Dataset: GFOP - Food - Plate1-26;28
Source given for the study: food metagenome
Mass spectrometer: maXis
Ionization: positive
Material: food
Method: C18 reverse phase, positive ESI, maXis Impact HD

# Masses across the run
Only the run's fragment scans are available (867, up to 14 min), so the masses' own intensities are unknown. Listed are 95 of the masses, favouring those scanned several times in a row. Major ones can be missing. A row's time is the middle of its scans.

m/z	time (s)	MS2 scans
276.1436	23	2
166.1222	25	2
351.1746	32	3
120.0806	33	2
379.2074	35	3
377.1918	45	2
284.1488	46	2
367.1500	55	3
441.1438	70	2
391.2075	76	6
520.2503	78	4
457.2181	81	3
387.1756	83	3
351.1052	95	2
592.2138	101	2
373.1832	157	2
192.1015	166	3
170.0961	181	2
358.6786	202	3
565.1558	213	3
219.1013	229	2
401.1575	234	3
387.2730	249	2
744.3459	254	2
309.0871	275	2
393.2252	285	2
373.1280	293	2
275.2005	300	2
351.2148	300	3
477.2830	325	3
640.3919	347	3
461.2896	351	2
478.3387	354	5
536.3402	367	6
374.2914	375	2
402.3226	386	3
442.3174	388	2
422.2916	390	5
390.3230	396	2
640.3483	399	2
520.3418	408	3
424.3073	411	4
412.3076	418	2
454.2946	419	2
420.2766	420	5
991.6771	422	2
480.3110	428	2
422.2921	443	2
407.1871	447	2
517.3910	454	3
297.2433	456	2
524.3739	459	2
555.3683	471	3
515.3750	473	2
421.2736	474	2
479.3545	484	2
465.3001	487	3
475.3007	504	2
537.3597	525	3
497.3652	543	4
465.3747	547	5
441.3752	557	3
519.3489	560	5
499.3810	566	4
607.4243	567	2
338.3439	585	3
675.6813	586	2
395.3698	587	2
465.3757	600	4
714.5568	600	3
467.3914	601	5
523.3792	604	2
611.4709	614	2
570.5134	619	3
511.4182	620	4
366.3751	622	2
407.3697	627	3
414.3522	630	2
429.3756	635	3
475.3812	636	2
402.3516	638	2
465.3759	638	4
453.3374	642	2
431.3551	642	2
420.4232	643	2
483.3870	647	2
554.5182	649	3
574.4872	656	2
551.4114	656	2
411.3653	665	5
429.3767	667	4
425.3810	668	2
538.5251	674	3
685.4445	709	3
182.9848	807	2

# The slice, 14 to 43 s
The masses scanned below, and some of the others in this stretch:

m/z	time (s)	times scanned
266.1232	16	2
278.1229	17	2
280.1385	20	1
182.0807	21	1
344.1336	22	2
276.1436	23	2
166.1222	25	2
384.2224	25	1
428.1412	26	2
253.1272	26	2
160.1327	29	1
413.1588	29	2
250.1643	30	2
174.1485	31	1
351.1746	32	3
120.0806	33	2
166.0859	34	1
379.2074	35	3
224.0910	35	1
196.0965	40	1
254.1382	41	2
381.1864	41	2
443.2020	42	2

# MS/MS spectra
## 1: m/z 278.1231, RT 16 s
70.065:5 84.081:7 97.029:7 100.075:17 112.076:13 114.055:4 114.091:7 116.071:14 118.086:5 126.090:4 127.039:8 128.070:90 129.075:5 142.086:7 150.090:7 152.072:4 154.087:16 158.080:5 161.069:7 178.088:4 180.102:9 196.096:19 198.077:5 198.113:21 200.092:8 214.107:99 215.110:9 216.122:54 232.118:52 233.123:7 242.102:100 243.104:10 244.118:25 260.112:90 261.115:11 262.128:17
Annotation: Ion C11H20NO7+, likely [M+H]+ of C11H19NO7; structure open. Class: Carboxylic acids and derivatives.
Ranked candidates for C11H19NO7 [M+H]+:
  O=C(CN1CCCC1C(=O)O)C(O)C(O)C(O)CO 0.25
  O=C(O)C1CCCN1CC1(O)OCC(O)C(O)C1O 0.12
  N-(1-Deoxy-1-fructosyl)proline, O=C(O)C1CCCN1CC1(O)OC(CO)C(O)C1O 0.07
  O=C(O)C1CCCN1C1C(O)OC(CO)C(O)C1O 0.05
  other 0.51
Peak formulas, by exact mass:
  70.065 C4H8N+
  84.081 C5H10N+ (loss of C6H10O7)
  97.029 C5H5O2+ (loss of C6H15NO5)
  100.075 C5H10NO+ (loss of C6H10O6)
  112.076 C6H10NO+ (loss of C5H10O6)
  114.055 C5H8NO2+ (loss of C6H12O5)
  114.091 C6H12NO+ (loss of C5H8O6)
  116.071 C5H10NO2+ (loss of C6H10O5)
  118.086 C5H12NO2+ (loss of C6H8O5)
  126.090 C7H12NO+ (loss of C4H8O6)
  127.039 C6H7O3+ (loss of C5H13NO4)
  128.070 C6H10NO2+ (loss of C5H10O5)
  142.086 C7H12NO2+ (loss of C4H8O5)
  150.090 C9H12NO+
  152.072 C8H10NO2+
  154.087 C8H12NO2+ (loss of C3H8O5)
  158.080 C7H12NO3+ (loss of C4H8O4)
  178.088 C10H12NO2+
  180.102 C10H14NO2+
  196.096 C10H14NO3+
  198.077 C9H12NO4+
  198.113 C10H16NO3+ (loss of CH4O4)
  200.092 C9H14NO4+ (loss of C2H6O3)
  214.107 C10H16NO4+ (loss of CH2O2 + H2O)
  216.122 C10H18NO4+ (loss of CH2O3)
  232.118 C10H18NO5+ (loss of CH2O2)
  242.102 C11H16NO5+ (loss of 2 H2O)
  260.112 C11H18NO6+ (loss of H2O)

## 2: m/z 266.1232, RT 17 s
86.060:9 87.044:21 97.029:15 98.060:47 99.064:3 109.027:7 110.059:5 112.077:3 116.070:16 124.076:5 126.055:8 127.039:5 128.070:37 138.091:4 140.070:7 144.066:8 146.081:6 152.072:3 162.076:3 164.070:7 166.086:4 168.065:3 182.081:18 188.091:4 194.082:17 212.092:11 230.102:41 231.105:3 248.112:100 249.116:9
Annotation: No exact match. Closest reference: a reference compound, O=CC(NCC(O)C(O)CO)C(O)C(O)C(O)CO ([M+H]+ 284.1340), shifted by -18.0106 (-H2O). Ion formula C10H20NO7+. The scaffold is a hypothesis.
Peak formulas, by exact mass:
  86.060 C4H8NO+ (loss of C6H12O6)
  87.044 C4H7O2+ (loss of C6H13NO5)
  97.029 C5H5O2+
  98.060 C5H8NO+ (loss of C5H12O6)
  109.027 C6H5O2+
  110.059 C6H8NO+
  116.070 C5H10NO2+ (loss of C5H10O5)
  126.055 C6H8NO2+
  127.039 C6H7O3+
  128.070 C6H10NO2+ (loss of C4H10O5)
  140.070 C7H10NO2+
  144.066 C6H10NO3+ (loss of C4H10O4)
  146.081 C6H12NO3+ (loss of C4H8O4)
  152.072 C8H10NO2+
  164.070 C9H10NO2+
  166.086 C9H12NO2+
  168.065 C8H10NO3+
  182.081 C9H12NO3+
  188.091 C8H14NO4+ (loss of C2H6O3)
  194.082 C10H12NO3+
  212.092 C10H14NO4+ (loss of 3 H2O)
  230.102 C10H16NO5+ (loss of 2 H2O)
  248.112 C10H18NO6+ (loss of H2O)

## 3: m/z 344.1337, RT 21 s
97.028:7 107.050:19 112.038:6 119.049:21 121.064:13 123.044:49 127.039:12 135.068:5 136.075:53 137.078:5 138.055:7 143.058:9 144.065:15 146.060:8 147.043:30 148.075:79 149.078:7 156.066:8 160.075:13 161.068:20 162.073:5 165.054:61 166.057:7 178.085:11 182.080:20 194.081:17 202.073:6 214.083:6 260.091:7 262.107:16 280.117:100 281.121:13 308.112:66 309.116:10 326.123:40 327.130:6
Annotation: Likely N-Fructosyl tyrosine, O=C(O)C(Cc1ccc(O)cc1)NCC1(O)OC(CO)C(O)C1O or a close isomer (C15H21NO8, [M+H]+). Class: Carboxylic acids and derivatives.
Ranked candidates for C15H21NO8 [M+H]+:
  N-(1-deoxy-fructopyranos-1-yl)-tyrosine betaine, O=C(O)C(Cc1ccc(O)cc1)NCC1(O)OCC(O)C(O)C1O 0.16
  N-Fructosyl tyrosine, O=C(O)C(Cc1ccc(O)cc1)NCC1(O)OC(CO)C(O)C1O 0.16
  O=C(O)C(Cc1ccc(O)cc1)NCC(=O)C(O)C(O)C(O)CO 0.04
  other 0.64
Peak formulas, by exact mass:
  97.028 C5H5O2+
  107.050 C7H7O+
  112.038 C5H6NO2+
  119.049 C8H7O+
  121.064 C8H9O+
  123.044 C7H7O2+
  127.039 C6H7O3+
  136.075 C8H10NO+
  138.055 C7H8NO2+
  144.065 C6H10NO3+
  146.060 C9H8NO+ (loss of C6H14O7)
  147.043 C9H7O2+ (loss of C6H15NO6)
  148.075 C9H10NO+ (loss of C6H12O7)
  156.066 C7H10NO3+ (loss of C8H12O5)
  160.075 C10H10NO+ (loss of C5H12O7)
  165.054 C9H9O3+ (loss of C6H13NO5)
  178.085 C10H12NO2+ (loss of C5H10O6)
  182.080 C9H12NO3+ (loss of C6H10O5)
  194.081 C10H12NO3+ (loss of C5H10O5)
  202.073 C8H12NO5+ (loss of C7H10O3)
  260.091 C14H14NO4+
  262.107 C14H16NO4+
  280.117 C14H18NO5+ (loss of CH2O2 + H2O)
  308.112 C15H18NO6+ (loss of 2 H2O)
  326.123 C15H20NO7+ (loss of H2O)

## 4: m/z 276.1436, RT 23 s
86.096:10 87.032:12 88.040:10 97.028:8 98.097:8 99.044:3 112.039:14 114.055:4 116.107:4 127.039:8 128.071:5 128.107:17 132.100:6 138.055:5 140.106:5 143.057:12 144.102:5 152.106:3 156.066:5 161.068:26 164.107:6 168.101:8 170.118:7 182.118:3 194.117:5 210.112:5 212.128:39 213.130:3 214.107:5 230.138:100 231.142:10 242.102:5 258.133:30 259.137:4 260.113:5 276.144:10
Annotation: The ion is C12H22NO6+. Class: Carboxylic acids and derivatives.
Peak formulas, by exact mass:
  86.096 C5H12N+ (loss of C7H10O6)
  88.040 C3H6NO2+ (loss of C9H16O4)
  97.028 C5H5O2+ (loss of C7H17NO4)
  98.097 C6H12N+ (loss of C6H10O6)
  112.039 C5H6NO2+ (loss of C7H16O4)
  127.039 C6H7O3+ (loss of C6H15NO3)
  128.071 C6H10NO2+ (loss of C6H12O4)
  128.107 C7H14NO+ (loss of C5H8O5)
  132.100 C6H14NO2+ (loss of C6H8O4)
  138.055 C7H8NO2+
  140.106 C8H14NO+ (loss of C4H8O5)
  144.102 C7H14NO2+ (loss of C5H8O4)
  156.066 C7H10NO3+ (loss of C5H12O3)
  164.107 C10H14NO+
  168.101 C9H14NO2+ (loss of C3H8O4)
  170.118 C9H16NO2+ (loss of C3H6O4)
  194.117 C11H16NO2+
  210.112 C11H16NO3+
  212.128 C11H18NO3+ (loss of CH2O2 + H2O)
  214.107 C10H16NO4+ (loss of C2H6O2)
  230.138 C11H20NO4+ (loss of CH2O2)
  242.102 C11H16NO5+
  258.133 C12H20NO5+ (loss of H2O)
  260.113 C11H18NO6+ (loss of CH4)
  276.144 precursor

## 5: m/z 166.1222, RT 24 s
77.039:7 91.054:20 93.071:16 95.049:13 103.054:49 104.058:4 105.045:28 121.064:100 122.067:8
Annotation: The ion is C10H16NO+.
Peak formulas, by exact mass:
  77.039 C6H5+ (loss of C4H11NO)
  91.054 C7H7+ (loss of C3H9NO)
  93.071 C7H9+ (loss of C3H7NO)
  95.049 C6H7O+ (loss of C4H9N)
  103.054 C8H7+
  121.064 C8H9O+ (loss of C2H7N)

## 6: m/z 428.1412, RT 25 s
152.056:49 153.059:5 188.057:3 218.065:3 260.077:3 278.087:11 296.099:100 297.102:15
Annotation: Ion C16H22N5O9+, likely [M+H]+ of C16H21N5O9; structure open. Class: Purine nucleosides.
Ranked candidates for C16H21N5O9 [M+H]+:
  O=C1OC(CO)C(O)CC1Nc1nc2c(ncn2C2OC(CO)C(O)C2O)c(=O)[nH]1 0.18
  other 0.82
Peak formulas, by exact mass:
  296.099 C11H14N5O5+ (loss of C5H8O4)

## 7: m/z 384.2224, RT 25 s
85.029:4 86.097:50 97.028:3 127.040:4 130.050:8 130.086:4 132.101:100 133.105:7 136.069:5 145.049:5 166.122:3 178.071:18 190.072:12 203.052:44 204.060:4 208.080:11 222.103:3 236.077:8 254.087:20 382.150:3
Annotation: Tentative composition C17H30N5O5+. Another ion of the same compound would help confirm this.
Peak formulas, by exact mass:
  85.029 C4H5O2+
  86.097 C5H12N+
  130.050 C5H8NO3+
  130.086 C6H12NO2+
  132.101 C6H14NO2+
  145.049 C6H9O4+
  254.087 C9H12N5O4+ (loss of C8H18O)

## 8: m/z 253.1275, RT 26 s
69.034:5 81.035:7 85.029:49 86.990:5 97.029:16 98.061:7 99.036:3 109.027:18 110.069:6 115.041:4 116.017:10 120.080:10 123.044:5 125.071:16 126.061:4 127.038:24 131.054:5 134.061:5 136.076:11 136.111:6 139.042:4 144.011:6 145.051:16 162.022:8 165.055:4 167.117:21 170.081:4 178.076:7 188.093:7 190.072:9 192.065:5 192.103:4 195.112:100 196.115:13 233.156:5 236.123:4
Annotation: Low-mass fragments fit 85.029 C4H5O2+, 81.035 C5H5O+. No confident formula. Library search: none.

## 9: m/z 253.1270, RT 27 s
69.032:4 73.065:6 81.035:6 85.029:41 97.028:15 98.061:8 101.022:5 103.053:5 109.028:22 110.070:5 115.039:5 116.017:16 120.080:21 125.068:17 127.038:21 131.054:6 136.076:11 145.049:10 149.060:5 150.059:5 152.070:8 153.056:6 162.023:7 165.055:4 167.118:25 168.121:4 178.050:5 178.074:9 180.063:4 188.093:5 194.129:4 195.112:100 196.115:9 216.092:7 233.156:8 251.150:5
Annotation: Low-mass fragments fit 85.029 C4H5O2+, 81.035 C5H5O+. No confident formula. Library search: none.

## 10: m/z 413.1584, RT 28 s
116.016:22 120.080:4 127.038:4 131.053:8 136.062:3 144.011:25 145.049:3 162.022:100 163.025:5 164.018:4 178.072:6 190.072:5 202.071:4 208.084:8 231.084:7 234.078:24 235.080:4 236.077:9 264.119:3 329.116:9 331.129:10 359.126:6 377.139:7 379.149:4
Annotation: Ranked ion formulas (unconfirmed): C19H29N2O4S2+, score 0.09. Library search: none.

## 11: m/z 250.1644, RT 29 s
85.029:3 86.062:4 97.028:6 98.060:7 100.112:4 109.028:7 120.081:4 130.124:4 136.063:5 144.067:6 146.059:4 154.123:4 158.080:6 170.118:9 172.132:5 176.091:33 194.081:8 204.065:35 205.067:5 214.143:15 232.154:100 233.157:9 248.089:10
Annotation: Ion C11H24NO5+, likely [M+H]+ of C11H23NO5; structure open. Class: Organooxygen compounds.
Ranked candidates for C11H23NO5 [M+H]+:
  3,4,5,6-tetrahydroxy-2-(pentylamino)hexanal, CCCCCNC(C=O)C(O)C(O)C(O)CO 0.17
  CC(C)CCNC(C=O)C(O)C(O)C(O)CO (in silico) 0.06
  CC(C)CCNCC1OC(O)(CO)C(O)C1O 0.04
  other 0.73
Peak formulas, by exact mass:
  86.062 C4H8NO+ (loss of C7H16O4)
  97.028 C5H5O2+
  98.060 C5H8NO+
  109.028 C6H5O2+
  120.081 C8H10N+
  130.124 C7H16NO+ (loss of C4H8O4)
  170.118 C9H16NO2+
  172.132 C9H18NO2+ (loss of C2H6O3)
  176.091 C7H14NO4+ (loss of C4H10O)
  214.143 C11H20NO3+ (loss of 2 H2O)
  232.154 C11H22NO4+ (loss of H2O)

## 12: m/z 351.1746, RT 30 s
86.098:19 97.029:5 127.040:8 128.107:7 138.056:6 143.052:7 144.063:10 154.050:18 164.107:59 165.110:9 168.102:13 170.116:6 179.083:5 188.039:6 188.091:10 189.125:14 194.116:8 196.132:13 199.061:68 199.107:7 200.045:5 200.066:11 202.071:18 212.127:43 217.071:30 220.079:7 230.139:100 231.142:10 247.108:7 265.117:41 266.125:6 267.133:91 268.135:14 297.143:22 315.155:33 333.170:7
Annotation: Ion C14H27N2O8+, likely [M+H]+ of C14H26N2O8; structure open. Class: Carboxylic acids and derivatives. A better scan would help confirm this.
Ranked candidates for C14H26N2O8 [M+H]+:
  CC(C)CC(NCC(=O)C(O)C(O)C(O)CO)C(=O)NCC(=O)O (in silico) 0.08
  CCC(C)C(NCC(=O)C(O)C(O)C(O)CO)C(=O)NCC(=O)O (in silico) 0.03
  other 0.89
Peak formulas, by exact mass:
  86.098 C5H12N+
  97.029 C5H5O2+
  127.040 C6H7O3+
  128.107 C7H14NO+
  138.056 C7H8NO2+
  154.050 C7H8NO3+
  164.107 C10H14NO+
  168.102 C9H14NO2+ (loss of C5H13NO6)
  170.116 C9H16NO2+ (loss of C5H11NO6)
  179.083 C9H11N2O2+
  188.039 C3H10NO8+ (loss of C11H17N)
  188.091 C8H14NO4+ (loss of C6H13NO4)
  189.125 C8H17N2O3+ (loss of C6H10O5)
  194.116 C11H16NO2+
  196.132 C11H18NO2+ (loss of C3H9NO6)
  199.107 C9H15N2O3+ (loss of C5H12O5)
  202.071 C8H12NO5+ (loss of C6H15NO3)
  212.127 C11H18NO3+ (loss of C3H9NO5)
  217.071 C9H13O6+ (loss of C5H14N2O2)
  230.139 C11H20NO4+ (loss of C3H7NO4)
  247.108 C13H15N2O3+
  265.117 C13H17N2O4+
  266.125 C10H20NO7+ (loss of C4H7NO)
  267.133 C13H19N2O4+
  297.143 C14H21N2O5+ (loss of 3 H2O)
  315.155 C14H23N2O6+ (loss of 2 H2O)
  333.170 C14H25N2O7+ (loss of H2O)

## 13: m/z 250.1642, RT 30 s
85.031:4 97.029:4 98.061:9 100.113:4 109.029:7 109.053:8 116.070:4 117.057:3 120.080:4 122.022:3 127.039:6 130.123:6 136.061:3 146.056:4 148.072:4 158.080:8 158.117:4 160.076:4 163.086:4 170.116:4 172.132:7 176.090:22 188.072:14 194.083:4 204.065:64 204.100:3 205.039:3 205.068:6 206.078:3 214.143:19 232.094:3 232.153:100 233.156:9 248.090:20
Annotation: Tentative composition C11H24NO5+. A better scan would help confirm this.
Peak formulas, by exact mass:
  97.029 C5H5O2+
  98.061 C5H8NO+
  100.113 C6H14N+ (loss of C5H10O5)
  109.029 C6H5O2+
  127.039 C6H7O3+
  130.123 C7H16NO+ (loss of C4H8O4)
  170.116 C9H16NO2+
  172.132 C9H18NO2+ (loss of C2H6O3)
  176.090 C7H14NO4+ (loss of C4H10O)
  214.143 C11H20NO3+ (loss of 2 H2O)
  232.153 C11H22NO4+ (loss of H2O)

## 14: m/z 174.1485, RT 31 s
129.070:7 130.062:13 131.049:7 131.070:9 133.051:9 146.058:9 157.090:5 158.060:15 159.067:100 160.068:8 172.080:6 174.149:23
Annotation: Tentative composition C9H20NO2+. Much of the strong signal is not assigned to this ion.

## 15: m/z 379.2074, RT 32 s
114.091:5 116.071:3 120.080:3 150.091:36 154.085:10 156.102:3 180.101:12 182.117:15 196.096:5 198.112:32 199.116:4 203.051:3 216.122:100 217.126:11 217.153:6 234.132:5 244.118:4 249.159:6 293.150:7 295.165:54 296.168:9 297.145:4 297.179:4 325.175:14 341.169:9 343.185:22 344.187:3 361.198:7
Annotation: Ion C16H31N2O8+, likely [M+H]+ of C16H30N2O8; structure open. Class: Carboxylic acids and derivatives.
Ranked candidates for C16H30N2O8 [M+H]+:
  CC(C)C(NC(=O)C(NCC(=O)C(O)C(O)C(O)CO)C(C)C)C(=O)O (in silico) 0.10
  CC(C)C(NC(=O)C(NCC1(O)OCC(O)C(O)C1O)C(C)C)C(=O)O (in silico) 0.04
  other 0.86
Peak formulas, by exact mass:
  114.091 C6H12NO+
  150.091 C9H12NO+
  154.085 C8H12NO2+
  180.101 C10H14NO2+
  182.117 C10H16NO2+ (loss of C6H15NO6)
  196.096 C10H14NO3+
  198.112 C10H16NO3+ (loss of C6H15NO5)
  216.122 C10H18NO4+ (loss of C6H13NO4)
  217.153 C10H21N2O3+ (loss of C6H10O5)
  234.132 C10H20NO5+ (loss of C6H11NO3)
  244.118 C11H18NO5+ (loss of C5H13NO3)
  249.159 C14H21N2O2+
  293.150 C15H21N2O4+
  295.165 C15H23N2O4+
  325.175 C16H25N2O5+ (loss of 3 H2O)
  343.185 C16H27N2O6+ (loss of 2 H2O)
  361.198 C16H29N2O7+ (loss of H2O)

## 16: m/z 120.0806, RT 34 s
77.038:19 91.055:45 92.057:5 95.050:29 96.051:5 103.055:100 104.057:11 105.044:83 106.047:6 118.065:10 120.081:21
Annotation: The ion is C8H10N+. Possibly formed in the source.
Peak formulas, by exact mass:
  77.038 C6H5+ (loss of C2H5N)
  91.055 C7H7+ (loss of CH3N)
  103.055 C8H7+ (loss of NH3)
  120.081 precursor

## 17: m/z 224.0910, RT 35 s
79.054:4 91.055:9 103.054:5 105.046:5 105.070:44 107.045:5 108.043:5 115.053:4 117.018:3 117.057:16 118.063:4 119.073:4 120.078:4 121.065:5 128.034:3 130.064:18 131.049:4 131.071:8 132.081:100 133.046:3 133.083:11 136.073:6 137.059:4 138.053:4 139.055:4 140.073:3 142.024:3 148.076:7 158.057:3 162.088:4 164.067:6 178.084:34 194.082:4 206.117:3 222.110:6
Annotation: [M+H]+ of C11H13NO4; best candidate, uncertain: 2-(carboxymethylamino)-3-phenylpropanoic acid, O=C(O)CNC(Cc1ccccc1)C(=O)O. Class: Carboxylic acids and derivatives.
Ranked candidates for C11H13NO4 [M+H]+:
  2-(carboxymethylamino)-3-phenylpropanoic acid, O=C(O)CNC(Cc1ccccc1)C(=O)O 0.59
  other 0.41
Peak formulas, by exact mass:
  79.054 C6H7+ (loss of C5H7NO4)
  91.055 C7H7+ (loss of C4H7NO4)
  103.054 C8H7+ (loss of C3H7NO4)
  105.070 C8H9+ (loss of C3H5NO4)
  108.043 C6H6NO+ (loss of C5H8O3)
  121.065 C8H9O+ (loss of C3H5NO3)
  130.064 C9H8N+ (loss of C2H6O4)
  131.071 C6H11O3+ (loss of C5H3NO)
  132.081 C9H10N+ (loss of C2H4O4)
  148.076 C9H10NO+ (loss of C2H4O3)
  194.082 C10H12NO3+ (loss of CH2O)

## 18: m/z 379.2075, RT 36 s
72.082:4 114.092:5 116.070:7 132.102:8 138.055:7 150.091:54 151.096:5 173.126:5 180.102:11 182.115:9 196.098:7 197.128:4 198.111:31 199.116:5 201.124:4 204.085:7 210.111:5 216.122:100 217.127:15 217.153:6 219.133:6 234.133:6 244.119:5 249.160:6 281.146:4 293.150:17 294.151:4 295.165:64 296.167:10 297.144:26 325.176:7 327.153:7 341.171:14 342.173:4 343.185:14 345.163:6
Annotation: Ion C16H31N2O8+, likely [M+H]+ of C16H30N2O8; structure open. Class: Carboxylic acids and derivatives.
Peak formulas, by exact mass:
  114.092 C6H12NO+
  116.070 C5H10NO2+
  132.102 C6H14NO2+
  138.055 C7H8NO2+
  150.091 C9H12NO+
  180.102 C10H14NO2+
  196.098 C10H14NO3+
  198.111 C10H16NO3+ (loss of C6H15NO5)
  201.124 C9H17N2O3+ (loss of C7H14O5)
  204.085 C8H14NO5+ (loss of C8H17NO3)
  216.122 C10H18NO4+ (loss of C6H13NO4)
  217.153 C10H21N2O3+ (loss of C6H10O5)
  219.133 C9H19N2O4+ (loss of C7H12O4)
  234.133 C10H20NO5+ (loss of C6H11NO3)
  244.119 C11H18NO5+ (loss of C5H13NO3)
  249.160 C14H21N2O2+
  293.150 C15H21N2O4+
  295.165 C15H23N2O4+
  297.144 C14H21N2O5+
  325.176 C16H25N2O5+ (loss of 3 H2O)
  327.153 C15H23N2O6+
  343.185 C16H27N2O6+ (loss of 2 H2O)
  345.163 C15H25N2O7+

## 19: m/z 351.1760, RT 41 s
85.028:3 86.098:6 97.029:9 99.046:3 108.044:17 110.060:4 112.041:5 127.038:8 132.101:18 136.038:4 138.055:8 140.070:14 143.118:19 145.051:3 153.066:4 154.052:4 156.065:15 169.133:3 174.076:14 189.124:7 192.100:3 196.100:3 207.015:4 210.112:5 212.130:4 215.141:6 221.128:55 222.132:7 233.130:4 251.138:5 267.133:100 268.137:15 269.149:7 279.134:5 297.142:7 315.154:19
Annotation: Ion C14H27N2O8+, likely [M+H]+ of C14H26N2O8; structure open. Class: Carboxylic acids and derivatives.
Peak formulas, by exact mass:
  86.098 C5H12N+
  97.029 C5H5O2+
  108.044 C6H6NO+
  127.038 C6H7O3+
  132.101 C6H14NO2+
  138.055 C7H8NO2+
  140.070 C7H10NO2+
  143.118 C7H15N2O+
  153.066 C7H9N2O2+
  156.065 C7H10NO3+ (loss of C7H17NO5)
  174.076 C7H12NO4+ (loss of C7H15NO4)
  189.124 C8H17N2O3+ (loss of C6H10O5)
  210.112 C11H16NO3+
  215.141 C10H19N2O3+ (loss of C4H8O5)
  221.128 C12H17N2O2+
  251.138 C13H19N2O3+
  267.133 C13H19N2O4+
  269.149 C13H21N2O4+
  279.134 C14H19N2O4+
  315.154 C14H23N2O6+ (loss of 2 H2O)

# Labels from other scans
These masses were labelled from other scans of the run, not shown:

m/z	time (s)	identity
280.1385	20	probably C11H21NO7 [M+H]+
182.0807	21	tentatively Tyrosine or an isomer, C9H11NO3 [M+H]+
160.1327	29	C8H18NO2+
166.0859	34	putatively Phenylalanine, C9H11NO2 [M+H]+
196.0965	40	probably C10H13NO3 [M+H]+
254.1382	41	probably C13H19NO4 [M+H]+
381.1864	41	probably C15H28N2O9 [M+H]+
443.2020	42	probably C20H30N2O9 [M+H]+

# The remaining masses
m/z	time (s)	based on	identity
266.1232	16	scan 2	C10H20NO7+
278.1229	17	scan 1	probably C11H19NO7 [M+H]+
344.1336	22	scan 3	likely N-Fructosyl tyrosine or an isomer, C15H21NO8 [M+H]+
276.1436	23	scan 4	C12H22NO6+
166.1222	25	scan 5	C10H16NO+
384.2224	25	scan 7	tentatively C17H30N5O5+
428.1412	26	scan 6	probably C16H21N5O9 [M+H]+
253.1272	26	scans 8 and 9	unknown
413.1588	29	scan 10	unknown
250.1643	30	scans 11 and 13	probably C11H23NO5 [M+H]+
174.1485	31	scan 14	tentatively C9H20NO2+ (the spectrum may be mixed)
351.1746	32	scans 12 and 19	probably C14H26N2O8 [M+H]+
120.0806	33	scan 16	C8H10N+
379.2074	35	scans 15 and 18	probably C16H30N2O8 [M+H]+
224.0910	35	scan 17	tentatively 2-(carboxymethylamino)-3-phenylpropanoic acid, C11H13NO4 [M+H]+